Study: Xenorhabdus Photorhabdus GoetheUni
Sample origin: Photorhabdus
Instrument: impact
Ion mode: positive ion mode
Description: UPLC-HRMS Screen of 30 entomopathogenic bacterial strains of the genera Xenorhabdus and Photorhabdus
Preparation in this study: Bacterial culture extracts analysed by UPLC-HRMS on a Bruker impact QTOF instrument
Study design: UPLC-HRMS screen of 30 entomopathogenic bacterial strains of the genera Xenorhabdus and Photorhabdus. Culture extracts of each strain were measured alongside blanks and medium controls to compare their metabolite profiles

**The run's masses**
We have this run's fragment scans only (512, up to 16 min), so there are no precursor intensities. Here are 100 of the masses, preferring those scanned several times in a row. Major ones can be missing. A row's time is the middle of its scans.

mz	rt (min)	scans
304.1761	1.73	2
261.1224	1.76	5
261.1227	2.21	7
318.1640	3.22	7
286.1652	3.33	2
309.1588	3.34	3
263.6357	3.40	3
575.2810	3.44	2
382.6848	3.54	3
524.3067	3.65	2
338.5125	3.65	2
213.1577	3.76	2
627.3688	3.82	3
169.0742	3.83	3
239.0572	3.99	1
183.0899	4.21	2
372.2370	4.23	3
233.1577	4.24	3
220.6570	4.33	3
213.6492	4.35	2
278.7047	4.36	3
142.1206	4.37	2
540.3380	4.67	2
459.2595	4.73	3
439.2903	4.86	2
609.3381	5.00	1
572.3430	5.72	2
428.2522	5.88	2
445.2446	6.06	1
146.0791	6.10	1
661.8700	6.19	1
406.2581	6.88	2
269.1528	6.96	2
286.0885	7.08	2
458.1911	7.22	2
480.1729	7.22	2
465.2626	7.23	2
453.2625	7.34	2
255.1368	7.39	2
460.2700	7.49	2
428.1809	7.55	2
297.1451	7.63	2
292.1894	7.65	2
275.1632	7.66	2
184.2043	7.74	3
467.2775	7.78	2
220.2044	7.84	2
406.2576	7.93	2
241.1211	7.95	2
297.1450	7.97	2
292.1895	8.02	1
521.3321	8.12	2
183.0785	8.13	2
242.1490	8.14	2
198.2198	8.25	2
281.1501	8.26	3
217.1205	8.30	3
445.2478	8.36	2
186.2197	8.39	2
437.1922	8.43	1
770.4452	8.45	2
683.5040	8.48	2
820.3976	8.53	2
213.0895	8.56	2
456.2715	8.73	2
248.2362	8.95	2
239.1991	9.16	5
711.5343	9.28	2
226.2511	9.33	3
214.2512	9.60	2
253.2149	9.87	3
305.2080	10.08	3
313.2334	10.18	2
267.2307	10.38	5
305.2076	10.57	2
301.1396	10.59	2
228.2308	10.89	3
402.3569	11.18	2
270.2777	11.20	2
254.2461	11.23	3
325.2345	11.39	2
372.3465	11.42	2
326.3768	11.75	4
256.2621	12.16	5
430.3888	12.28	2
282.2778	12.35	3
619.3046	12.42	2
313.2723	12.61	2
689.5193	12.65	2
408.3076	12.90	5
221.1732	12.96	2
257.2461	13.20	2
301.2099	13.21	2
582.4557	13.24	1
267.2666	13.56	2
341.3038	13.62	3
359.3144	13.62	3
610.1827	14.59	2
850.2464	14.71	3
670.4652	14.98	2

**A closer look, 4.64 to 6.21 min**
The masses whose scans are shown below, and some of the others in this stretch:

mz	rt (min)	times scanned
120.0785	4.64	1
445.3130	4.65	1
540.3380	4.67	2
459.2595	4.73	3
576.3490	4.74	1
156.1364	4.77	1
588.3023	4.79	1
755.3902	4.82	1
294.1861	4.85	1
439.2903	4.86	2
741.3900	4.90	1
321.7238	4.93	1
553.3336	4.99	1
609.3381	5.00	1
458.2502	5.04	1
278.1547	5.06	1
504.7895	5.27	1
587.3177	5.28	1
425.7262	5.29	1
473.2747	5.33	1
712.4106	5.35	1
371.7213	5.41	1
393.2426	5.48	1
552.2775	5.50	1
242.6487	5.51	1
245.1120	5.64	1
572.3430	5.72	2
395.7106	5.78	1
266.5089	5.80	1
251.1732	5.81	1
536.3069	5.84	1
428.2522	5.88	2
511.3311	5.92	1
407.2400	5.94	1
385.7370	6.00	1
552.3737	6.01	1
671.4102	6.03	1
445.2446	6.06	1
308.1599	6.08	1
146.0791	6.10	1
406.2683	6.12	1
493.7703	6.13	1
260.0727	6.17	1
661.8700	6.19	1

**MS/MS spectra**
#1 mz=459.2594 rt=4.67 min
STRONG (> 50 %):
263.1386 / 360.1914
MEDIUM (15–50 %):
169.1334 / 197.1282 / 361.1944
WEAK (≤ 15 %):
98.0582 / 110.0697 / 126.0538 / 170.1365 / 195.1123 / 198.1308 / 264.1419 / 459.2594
Ion C24H35N4O5+, likely [M+H]+ of C24H34N4O5; structure open. Likely class: Polypeptides.
Fragment ions:
  98.0582 C5H8NO+
  110.0697 C5H8N3+
  126.0538 C6H8NO2+
  169.1334 C9H17N2O+
  195.1123 C10H15N2O2+
  197.1282 C10H17N2O2+
  459.2594 C24H35N4O5+ precursor
Possible structures for C24H34N4O5 [M+H]+ (probability):
  CC(C)C(N)C(=O)N1CCCC1C(=O)N1CCCC1C(=O)NC(Cc1ccccc1)C(=O)O (in silico): 0.23
  other: 0.77

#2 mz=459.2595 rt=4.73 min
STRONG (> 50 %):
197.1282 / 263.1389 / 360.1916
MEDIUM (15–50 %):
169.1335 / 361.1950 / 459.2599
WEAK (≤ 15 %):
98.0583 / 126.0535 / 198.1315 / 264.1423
Ion C24H35N4O5+, likely [M+H]+ of C24H34N4O5; structure open. Likely class: Polypeptides.
Fragment ions:
  98.0583 C5H8NO+
  126.0535 C6H8NO2+
  169.1335 C9H17N2O+
  197.1282 C10H17N2O2+
  459.2599 C24H35N4O5+ precursor
Possible structures for C24H34N4O5 [M+H]+ (probability):
  CC(C)C(N)C(=O)N1CCCC1C(=O)N1CCCC1C(=O)NC(Cc1ccccc1)C(=O)O (in silico): 0.23
  other: 0.77

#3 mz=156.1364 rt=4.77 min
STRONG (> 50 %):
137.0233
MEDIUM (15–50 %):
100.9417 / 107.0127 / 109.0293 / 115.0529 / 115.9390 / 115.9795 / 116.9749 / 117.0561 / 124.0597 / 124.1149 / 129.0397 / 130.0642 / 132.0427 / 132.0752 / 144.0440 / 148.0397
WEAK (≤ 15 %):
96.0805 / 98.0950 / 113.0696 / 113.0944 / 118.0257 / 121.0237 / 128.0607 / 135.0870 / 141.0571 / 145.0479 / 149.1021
Small ions: 98.0950 C6H12N+, 96.0805 C6H10N+.

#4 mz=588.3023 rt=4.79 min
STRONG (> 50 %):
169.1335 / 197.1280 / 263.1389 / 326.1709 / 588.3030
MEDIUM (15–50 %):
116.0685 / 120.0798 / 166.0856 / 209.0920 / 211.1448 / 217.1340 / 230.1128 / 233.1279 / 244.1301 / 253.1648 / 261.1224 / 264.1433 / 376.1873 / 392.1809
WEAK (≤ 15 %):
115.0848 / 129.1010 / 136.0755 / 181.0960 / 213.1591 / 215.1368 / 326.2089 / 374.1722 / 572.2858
[M+H]+ of C29H41N5O8; a weak lead is CC(C)C(NC(=O)C1CCCN1)C(=O)NC(CCC(=O)O)C(=O)N1CCCC1C(=O)NC(Cc1ccccc1)C(=O)O or something close to it.
Fragment ions:
  115.0848 C5H11N2O+
  116.0685 C5H10NO2+
  120.0798 C8H10N+
  129.1010 C6H13N2O+
  136.0755 C8H10NO+
  166.0856 C9H12NO2+
  169.1335 C9H17N2O+
  181.0960 C9H13N2O2+
  197.1280 C10H17N2O2+
  211.1448 C16H19+
  213.1591 C11H21N2O2+
  215.1368 C10H19N2O3+
  217.1340 C13H17N2O+
  244.1301 C15H18NO2+
  326.2089 C21H28NO2+
  588.3030 C29H42N5O8+ precursor
Possible structures for C29H41N5O8 [M+H]+ (probability):
  CC(C)C(NC(=O)C1CCCN1)C(=O)NC(CCC(=O)O)C(=O)N1CCCC1C(=O)NC(Cc1ccccc1)C(=O)O: 0.38
  CC(C)C(N)C(=O)N1CCCC1C(=O)NC(CCC(=O)O)C(=O)N1CCCC1C(=O)NC(Cc1ccccc1)C(=O)O (in silico): 0.04
  other: 0.58

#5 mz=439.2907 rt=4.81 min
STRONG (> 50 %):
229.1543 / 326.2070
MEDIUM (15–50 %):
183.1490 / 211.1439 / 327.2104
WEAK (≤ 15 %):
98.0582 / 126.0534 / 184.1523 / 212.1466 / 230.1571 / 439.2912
Ion C22H39N4O5+, likely [M+H]+ of C22H38N4O5; structure open.
Fragment ions:
  98.0582 C5H8NO+
  126.0534 C6H8NO2+
  183.1490 C10H19N2O+
  439.2912 C22H39N4O5+ precursor
Possible structures for C22H38N4O5 [M+H]+ (probability):
  CC(C)CC(N)C(=O)N1CCCC1C(=O)N1CCCC1C(=O)NC(CC(C)C)C(=O)O: 0.09
  CCC(C)C(N)C(=O)N1CCCC1C(=O)N1CCCC1C(=O)NC(CC(C)C)C(=O)O (in silico): 0.07
  CCC(C)C(NC(=O)C1CCCN1C(=O)C1CCCN1C(=O)C(N)CC(C)C)C(=O)O (in silico): 0.04
  CCC(C)C(N)C(=O)N1CCCC1C(=O)N1CCCC1C(=O)NC(C(=O)O)C(C)CC (in silico): 0.04
  other: 0.76

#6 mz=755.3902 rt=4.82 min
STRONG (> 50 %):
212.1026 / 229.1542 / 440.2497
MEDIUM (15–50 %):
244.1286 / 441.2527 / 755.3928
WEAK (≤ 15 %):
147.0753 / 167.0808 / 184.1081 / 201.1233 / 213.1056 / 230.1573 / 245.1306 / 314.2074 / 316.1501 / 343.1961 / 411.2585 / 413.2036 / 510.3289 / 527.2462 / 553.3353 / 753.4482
Ion C33H55N8O12+, likely [M+H]+ of C33H54N8O12; structure open.
Fragment ions:
  147.0753 C5H11N2O3+
  167.0808 C8H11N2O2+
  755.3928 C33H55N8O12+ precursor

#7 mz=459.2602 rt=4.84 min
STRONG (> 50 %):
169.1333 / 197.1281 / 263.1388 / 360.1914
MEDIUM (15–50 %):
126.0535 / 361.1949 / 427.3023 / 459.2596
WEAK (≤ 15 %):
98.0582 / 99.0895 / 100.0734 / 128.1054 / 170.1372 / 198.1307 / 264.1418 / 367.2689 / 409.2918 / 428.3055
Ion C24H35N4O5+, likely [M+H]+ of C24H34N4O5; structure open.
Fragment ions:
  98.0582 C5H8NO+
  99.0895 C5H11N2+
  126.0535 C6H8NO2+
  128.1054 C7H14NO+
  169.1333 C9H17N2O+
  197.1281 C10H17N2O2+
  459.2596 C24H35N4O5+ precursor
Possible structures for C24H34N4O5 [M+H]+ (probability):
  CC(C)C(N)C(=O)N1CCCC1C(=O)N1CCCC1C(=O)NC(Cc1ccccc1)C(=O)O (in silico): 0.23
  other: 0.77

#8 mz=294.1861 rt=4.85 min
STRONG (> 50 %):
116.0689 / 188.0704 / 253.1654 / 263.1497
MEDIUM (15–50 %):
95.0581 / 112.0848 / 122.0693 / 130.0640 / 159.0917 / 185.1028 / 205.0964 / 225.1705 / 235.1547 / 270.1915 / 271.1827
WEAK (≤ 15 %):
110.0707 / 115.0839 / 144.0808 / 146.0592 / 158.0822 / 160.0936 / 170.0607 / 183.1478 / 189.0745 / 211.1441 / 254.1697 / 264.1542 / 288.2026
Small ions: 116.0689 C5H10NO2+, 115.0839 C5H11N2O+.

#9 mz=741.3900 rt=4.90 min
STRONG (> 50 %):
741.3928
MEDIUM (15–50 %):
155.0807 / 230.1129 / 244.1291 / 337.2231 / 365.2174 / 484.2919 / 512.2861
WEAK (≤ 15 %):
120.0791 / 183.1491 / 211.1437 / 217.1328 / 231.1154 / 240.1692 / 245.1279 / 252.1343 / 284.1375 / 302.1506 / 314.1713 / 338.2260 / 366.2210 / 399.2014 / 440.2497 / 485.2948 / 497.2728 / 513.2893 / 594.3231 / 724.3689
Ion C36H53N8O9+, likely [M+H]+ of C36H52N8O9; structure open.
Fragment ions:
  120.0791 C8H10N+
  155.0807 C7H11N2O2+
  183.1491 C10H19N2O+
  217.1328 C13H17N2O+
  240.1692 C12H22N3O2+
  741.3928 C36H53N8O9+ precursor
Possible structures for C36H52N8O9 [M+H]+ (probability):
  CCC(C)C(NC(=O)C1CCCN1C(=O)CNC(=O)C1CCCN1C(=O)C(N)Cc1ccccc1)C(=O)N1CCCC1C(=O)NC(CC(N)=O)C(=O)O: 0.48
  other: 0.52

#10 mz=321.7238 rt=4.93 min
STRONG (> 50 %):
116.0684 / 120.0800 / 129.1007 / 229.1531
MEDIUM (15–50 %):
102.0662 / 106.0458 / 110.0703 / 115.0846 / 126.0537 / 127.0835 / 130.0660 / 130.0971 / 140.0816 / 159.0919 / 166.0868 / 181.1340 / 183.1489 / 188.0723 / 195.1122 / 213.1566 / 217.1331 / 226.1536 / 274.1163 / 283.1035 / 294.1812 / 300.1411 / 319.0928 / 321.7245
Small ions: 116.0684 C5H10NO2+, 115.0846 C5H11N2O+.

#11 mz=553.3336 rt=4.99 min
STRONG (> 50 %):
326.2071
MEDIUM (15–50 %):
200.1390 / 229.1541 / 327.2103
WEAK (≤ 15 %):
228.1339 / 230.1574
[M+H]+ of C26H44N6O7; a weak lead is CCC(C)C(NC(=O)C(N)CC(N)=O)C(=O)N1CCCC1C(=O)N1CCCC1C(=O)NC(CC(C)C)C(=O)O or something close to it. This scan alone may not settle the call.

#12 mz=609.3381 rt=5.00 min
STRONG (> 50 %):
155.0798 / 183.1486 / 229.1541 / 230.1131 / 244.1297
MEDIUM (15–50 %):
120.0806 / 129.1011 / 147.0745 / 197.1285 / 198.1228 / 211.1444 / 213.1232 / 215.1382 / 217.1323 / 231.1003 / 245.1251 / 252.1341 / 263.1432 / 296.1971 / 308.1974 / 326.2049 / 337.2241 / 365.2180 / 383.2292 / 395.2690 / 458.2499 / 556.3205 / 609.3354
Unassigned.

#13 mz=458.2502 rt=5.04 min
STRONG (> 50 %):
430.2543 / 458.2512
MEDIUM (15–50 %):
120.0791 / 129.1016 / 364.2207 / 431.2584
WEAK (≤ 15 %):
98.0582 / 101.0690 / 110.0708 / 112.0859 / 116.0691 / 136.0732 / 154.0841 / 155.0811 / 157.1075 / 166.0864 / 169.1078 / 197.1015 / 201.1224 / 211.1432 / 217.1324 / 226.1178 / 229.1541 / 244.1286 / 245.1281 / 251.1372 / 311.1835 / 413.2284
Best ion formula, uncertain: C22H32N7O4+. This scan alone may not settle the call.
Fragment ions:
  98.0582 C5H8NO+
  101.0690 C4H9N2O+
  110.0708 C5H8N3+
  112.0859 C5H10N3+
  116.0691 C5H10NO2+
  120.0791 C8H10N+
  129.1016 C6H13N2O+
  154.0841 C8H12NO2+
  155.0811 C7H11N2O2+
  157.1075 C6H13N4O+
  166.0864 C9H12NO2+
  169.1078 C7H13N4O+
  197.1015 C8H13N4O2+
  201.1224 C9H17N2O3+
  211.1432 C11H19N2O2+
  217.1324 C13H17N2O+
  226.1178 C10H16N3O3+
  251.1372 C13H19N2O3+
  311.1835 C18H23N4O+
  413.2284 C21H29N6O3+ (loss of CH3NO)
  430.2543 C21H32N7O3+ (loss of CO)
  458.2512 C22H32N7O4+ precursor

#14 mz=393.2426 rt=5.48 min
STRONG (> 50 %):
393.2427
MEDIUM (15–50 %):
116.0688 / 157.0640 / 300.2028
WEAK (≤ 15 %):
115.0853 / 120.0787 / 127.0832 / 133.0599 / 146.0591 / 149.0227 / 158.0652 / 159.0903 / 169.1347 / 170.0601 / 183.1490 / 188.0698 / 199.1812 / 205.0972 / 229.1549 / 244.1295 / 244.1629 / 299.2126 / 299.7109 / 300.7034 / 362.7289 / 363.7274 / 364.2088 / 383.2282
Small ions: 116.0688 C5H10NO2+, 115.0853 C5H11N2O+.

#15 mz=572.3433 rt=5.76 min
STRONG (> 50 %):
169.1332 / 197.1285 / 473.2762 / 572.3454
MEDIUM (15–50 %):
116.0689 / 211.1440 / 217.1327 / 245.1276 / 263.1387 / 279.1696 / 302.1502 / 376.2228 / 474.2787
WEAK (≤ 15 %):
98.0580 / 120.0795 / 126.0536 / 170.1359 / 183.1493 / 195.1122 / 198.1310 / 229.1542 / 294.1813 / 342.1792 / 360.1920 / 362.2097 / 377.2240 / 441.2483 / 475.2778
[M+H]+ of C30H45N5O6; a weak lead is CC(C)CC(NC(=O)C(Cc1ccccc1)NC(=O)C1CCCN1C(=O)C1CCCN1C(=O)C(N)C(C)C)C(=O)O or something close to it. Likely class: Polypeptides.
Fragment ions:
  98.0580 C5H8NO+
  116.0689 C5H10NO2+
  120.0795 C8H10N+
  126.0536 C6H8NO2+
  169.1332 C9H17N2O+
  183.1493 C10H19N2O+
  195.1122 C10H15N2O2+
  217.1327 C13H17N2O+
  342.1792 C19H24N3O3+
  360.1920 C19H26N3O4+
  362.2097 C24H28NO2+
  473.2762 C25H37N4O5+ (loss of C5H9NO)
  572.3454 C30H46N5O6+ precursor

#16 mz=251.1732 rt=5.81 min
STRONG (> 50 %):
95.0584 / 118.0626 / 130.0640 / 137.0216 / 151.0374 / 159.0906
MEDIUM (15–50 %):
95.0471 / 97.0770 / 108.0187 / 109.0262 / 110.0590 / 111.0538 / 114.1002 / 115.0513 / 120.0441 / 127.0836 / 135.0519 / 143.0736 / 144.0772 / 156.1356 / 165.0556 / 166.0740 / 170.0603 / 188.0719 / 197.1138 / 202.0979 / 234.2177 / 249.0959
Small ions: 97.0770 C5H9N2+.

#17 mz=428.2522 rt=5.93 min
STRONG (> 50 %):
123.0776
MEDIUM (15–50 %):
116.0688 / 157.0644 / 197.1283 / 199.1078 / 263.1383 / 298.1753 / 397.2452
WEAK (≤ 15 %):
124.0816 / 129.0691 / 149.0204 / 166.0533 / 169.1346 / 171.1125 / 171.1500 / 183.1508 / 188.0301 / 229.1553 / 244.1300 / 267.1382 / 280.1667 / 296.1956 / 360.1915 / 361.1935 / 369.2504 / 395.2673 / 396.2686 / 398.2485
Best ion formula, uncertain: C19H34N5O6+. This spectrum alone may not be enough to confirm it.
Fragment ions:
  116.0688 C5H10NO2+
  129.0691 C10H9+
  157.0644 C11H9O+
  171.1125 C8H15N2O2+
  197.1283 C10H17N2O2+
  229.1553 C16H21O+
  263.1383 C14H19N2O3+
  296.1956 C15H26N3O3+
  298.1753 C14H24N3O4+
  369.2504 C18H33N4O4+ (loss of CHNO2)

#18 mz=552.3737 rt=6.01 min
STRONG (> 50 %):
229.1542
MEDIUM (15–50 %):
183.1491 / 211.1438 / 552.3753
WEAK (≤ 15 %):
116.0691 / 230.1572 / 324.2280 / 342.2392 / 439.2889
Ion C28H50N5O6+, likely [M+H]+ of C28H49N5O6; structure open.
Fragment ions:
  116.0691 C5H10NO2+
  183.1491 C10H19N2O+
  324.2280 C17H30N3O3+
  552.3753 C28H50N5O6+ precursor
Possible structures for C28H49N5O6 [M+H]+ (probability):
  CC(C)CC(N)C(=O)N1CCCC1C(=O)NC(CC(C)C)C(=O)N1CCCC1C(=O)NC(CC(C)C)C(=O)O: 0.33
  CCC(C)C(N)C(=O)N1CCCC1C(=O)NC(C(=O)N1CCCC1C(=O)NC(C(=O)O)C(C)CC)C(C)CC (in silico): 0.10
  other: 0.57

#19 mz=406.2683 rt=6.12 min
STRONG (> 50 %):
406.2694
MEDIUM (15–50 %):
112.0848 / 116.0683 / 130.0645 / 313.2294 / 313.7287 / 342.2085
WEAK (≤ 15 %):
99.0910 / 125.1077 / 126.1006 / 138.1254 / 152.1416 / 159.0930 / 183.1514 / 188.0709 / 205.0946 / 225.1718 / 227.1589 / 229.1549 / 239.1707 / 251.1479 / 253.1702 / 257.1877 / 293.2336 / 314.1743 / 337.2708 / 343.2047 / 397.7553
Small ions: 130.0645 C9H8N+, 125.1077 C7H13N2+, 116.0683 C5H10NO2+, 99.0910 C5H11N2+. Commonly read as 130.0645 (indole methylene), though other structures fit.

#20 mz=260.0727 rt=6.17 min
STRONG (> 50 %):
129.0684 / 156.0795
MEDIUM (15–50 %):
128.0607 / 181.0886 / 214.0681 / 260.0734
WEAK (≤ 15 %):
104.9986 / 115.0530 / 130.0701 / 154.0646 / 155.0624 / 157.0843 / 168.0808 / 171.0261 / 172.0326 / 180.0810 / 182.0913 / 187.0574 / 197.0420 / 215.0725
Ion C14H14NO2S+, likely [M+H]+ of C14H13NO2S; structure open.
Fragment ions:
  104.9986 C3H5O2S+
  115.0530 C9H7+
  129.0684 C10H9+
  154.0646 C11H8N+
  156.0795 C11H10N+
  171.0261 C11H7S+ (loss of C3H7NO2)
  187.0574 C12H11S+ (loss of C2H3NO2)
  197.0420 C13H9S+ (loss of CH5NO2)
  214.0681 C13H12NS+ (loss of CH2O2)
  260.0734 C14H14NO2S+ precursor

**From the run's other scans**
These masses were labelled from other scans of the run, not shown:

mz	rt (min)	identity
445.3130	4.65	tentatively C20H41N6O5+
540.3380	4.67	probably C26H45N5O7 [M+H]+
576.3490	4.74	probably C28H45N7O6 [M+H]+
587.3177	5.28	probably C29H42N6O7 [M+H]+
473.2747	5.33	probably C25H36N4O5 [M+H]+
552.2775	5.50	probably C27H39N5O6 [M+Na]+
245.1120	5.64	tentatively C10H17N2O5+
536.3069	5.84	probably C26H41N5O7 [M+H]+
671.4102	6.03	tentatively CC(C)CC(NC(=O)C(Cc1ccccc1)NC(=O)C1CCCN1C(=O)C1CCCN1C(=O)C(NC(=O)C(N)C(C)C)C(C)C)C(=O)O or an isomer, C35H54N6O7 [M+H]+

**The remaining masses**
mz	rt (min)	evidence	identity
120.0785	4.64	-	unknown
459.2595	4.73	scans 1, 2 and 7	probably C24H34N4O5 [M+H]+
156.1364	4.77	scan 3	unknown
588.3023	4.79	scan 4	tentatively CC(C)C(NC(=O)C1CCCN1)C(=O)NC(CCC(=O)O)C(=O)N1CCCC1C(=O)NC(Cc1ccccc1)C(=O)O or an isomer, C29H41N5O8 [M+H]+
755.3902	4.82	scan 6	probably C33H54N8O12 [M+H]+
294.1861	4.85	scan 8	unknown
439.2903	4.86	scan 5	probably C22H38N4O5 [M+H]+
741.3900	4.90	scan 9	probably C36H52N8O9 [M+H]+
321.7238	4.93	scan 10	unknown
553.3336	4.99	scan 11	tentatively CCC(C)C(NC(=O)C(N)CC(N)=O)C(=O)N1CCCC1C(=O)N1CCCC1C(=O)NC(CC(C)C)C(=O)O or an isomer, C26H44N6O7 [M+H]+
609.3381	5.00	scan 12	unknown
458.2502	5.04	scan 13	tentatively C22H32N7O4+
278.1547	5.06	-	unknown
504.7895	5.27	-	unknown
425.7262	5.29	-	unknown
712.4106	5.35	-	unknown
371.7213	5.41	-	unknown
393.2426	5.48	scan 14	unknown
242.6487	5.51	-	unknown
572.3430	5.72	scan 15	tentatively CC(C)CC(NC(=O)C(Cc1ccccc1)NC(=O)C1CCCN1C(=O)C1CCCN1C(=O)C(N)C(C)C)C(=O)O or an isomer, C30H45N5O6 [M+H]+
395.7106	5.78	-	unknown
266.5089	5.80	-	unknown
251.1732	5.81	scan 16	unknown
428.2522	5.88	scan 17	tentatively C19H34N5O6+
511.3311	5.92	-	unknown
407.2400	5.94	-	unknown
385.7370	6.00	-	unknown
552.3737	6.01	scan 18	probably C28H49N5O6 [M+H]+
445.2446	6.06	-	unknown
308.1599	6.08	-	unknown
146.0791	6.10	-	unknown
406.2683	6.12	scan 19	unknown
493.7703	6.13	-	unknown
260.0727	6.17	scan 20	probably C14H13NO2S [M+H]+
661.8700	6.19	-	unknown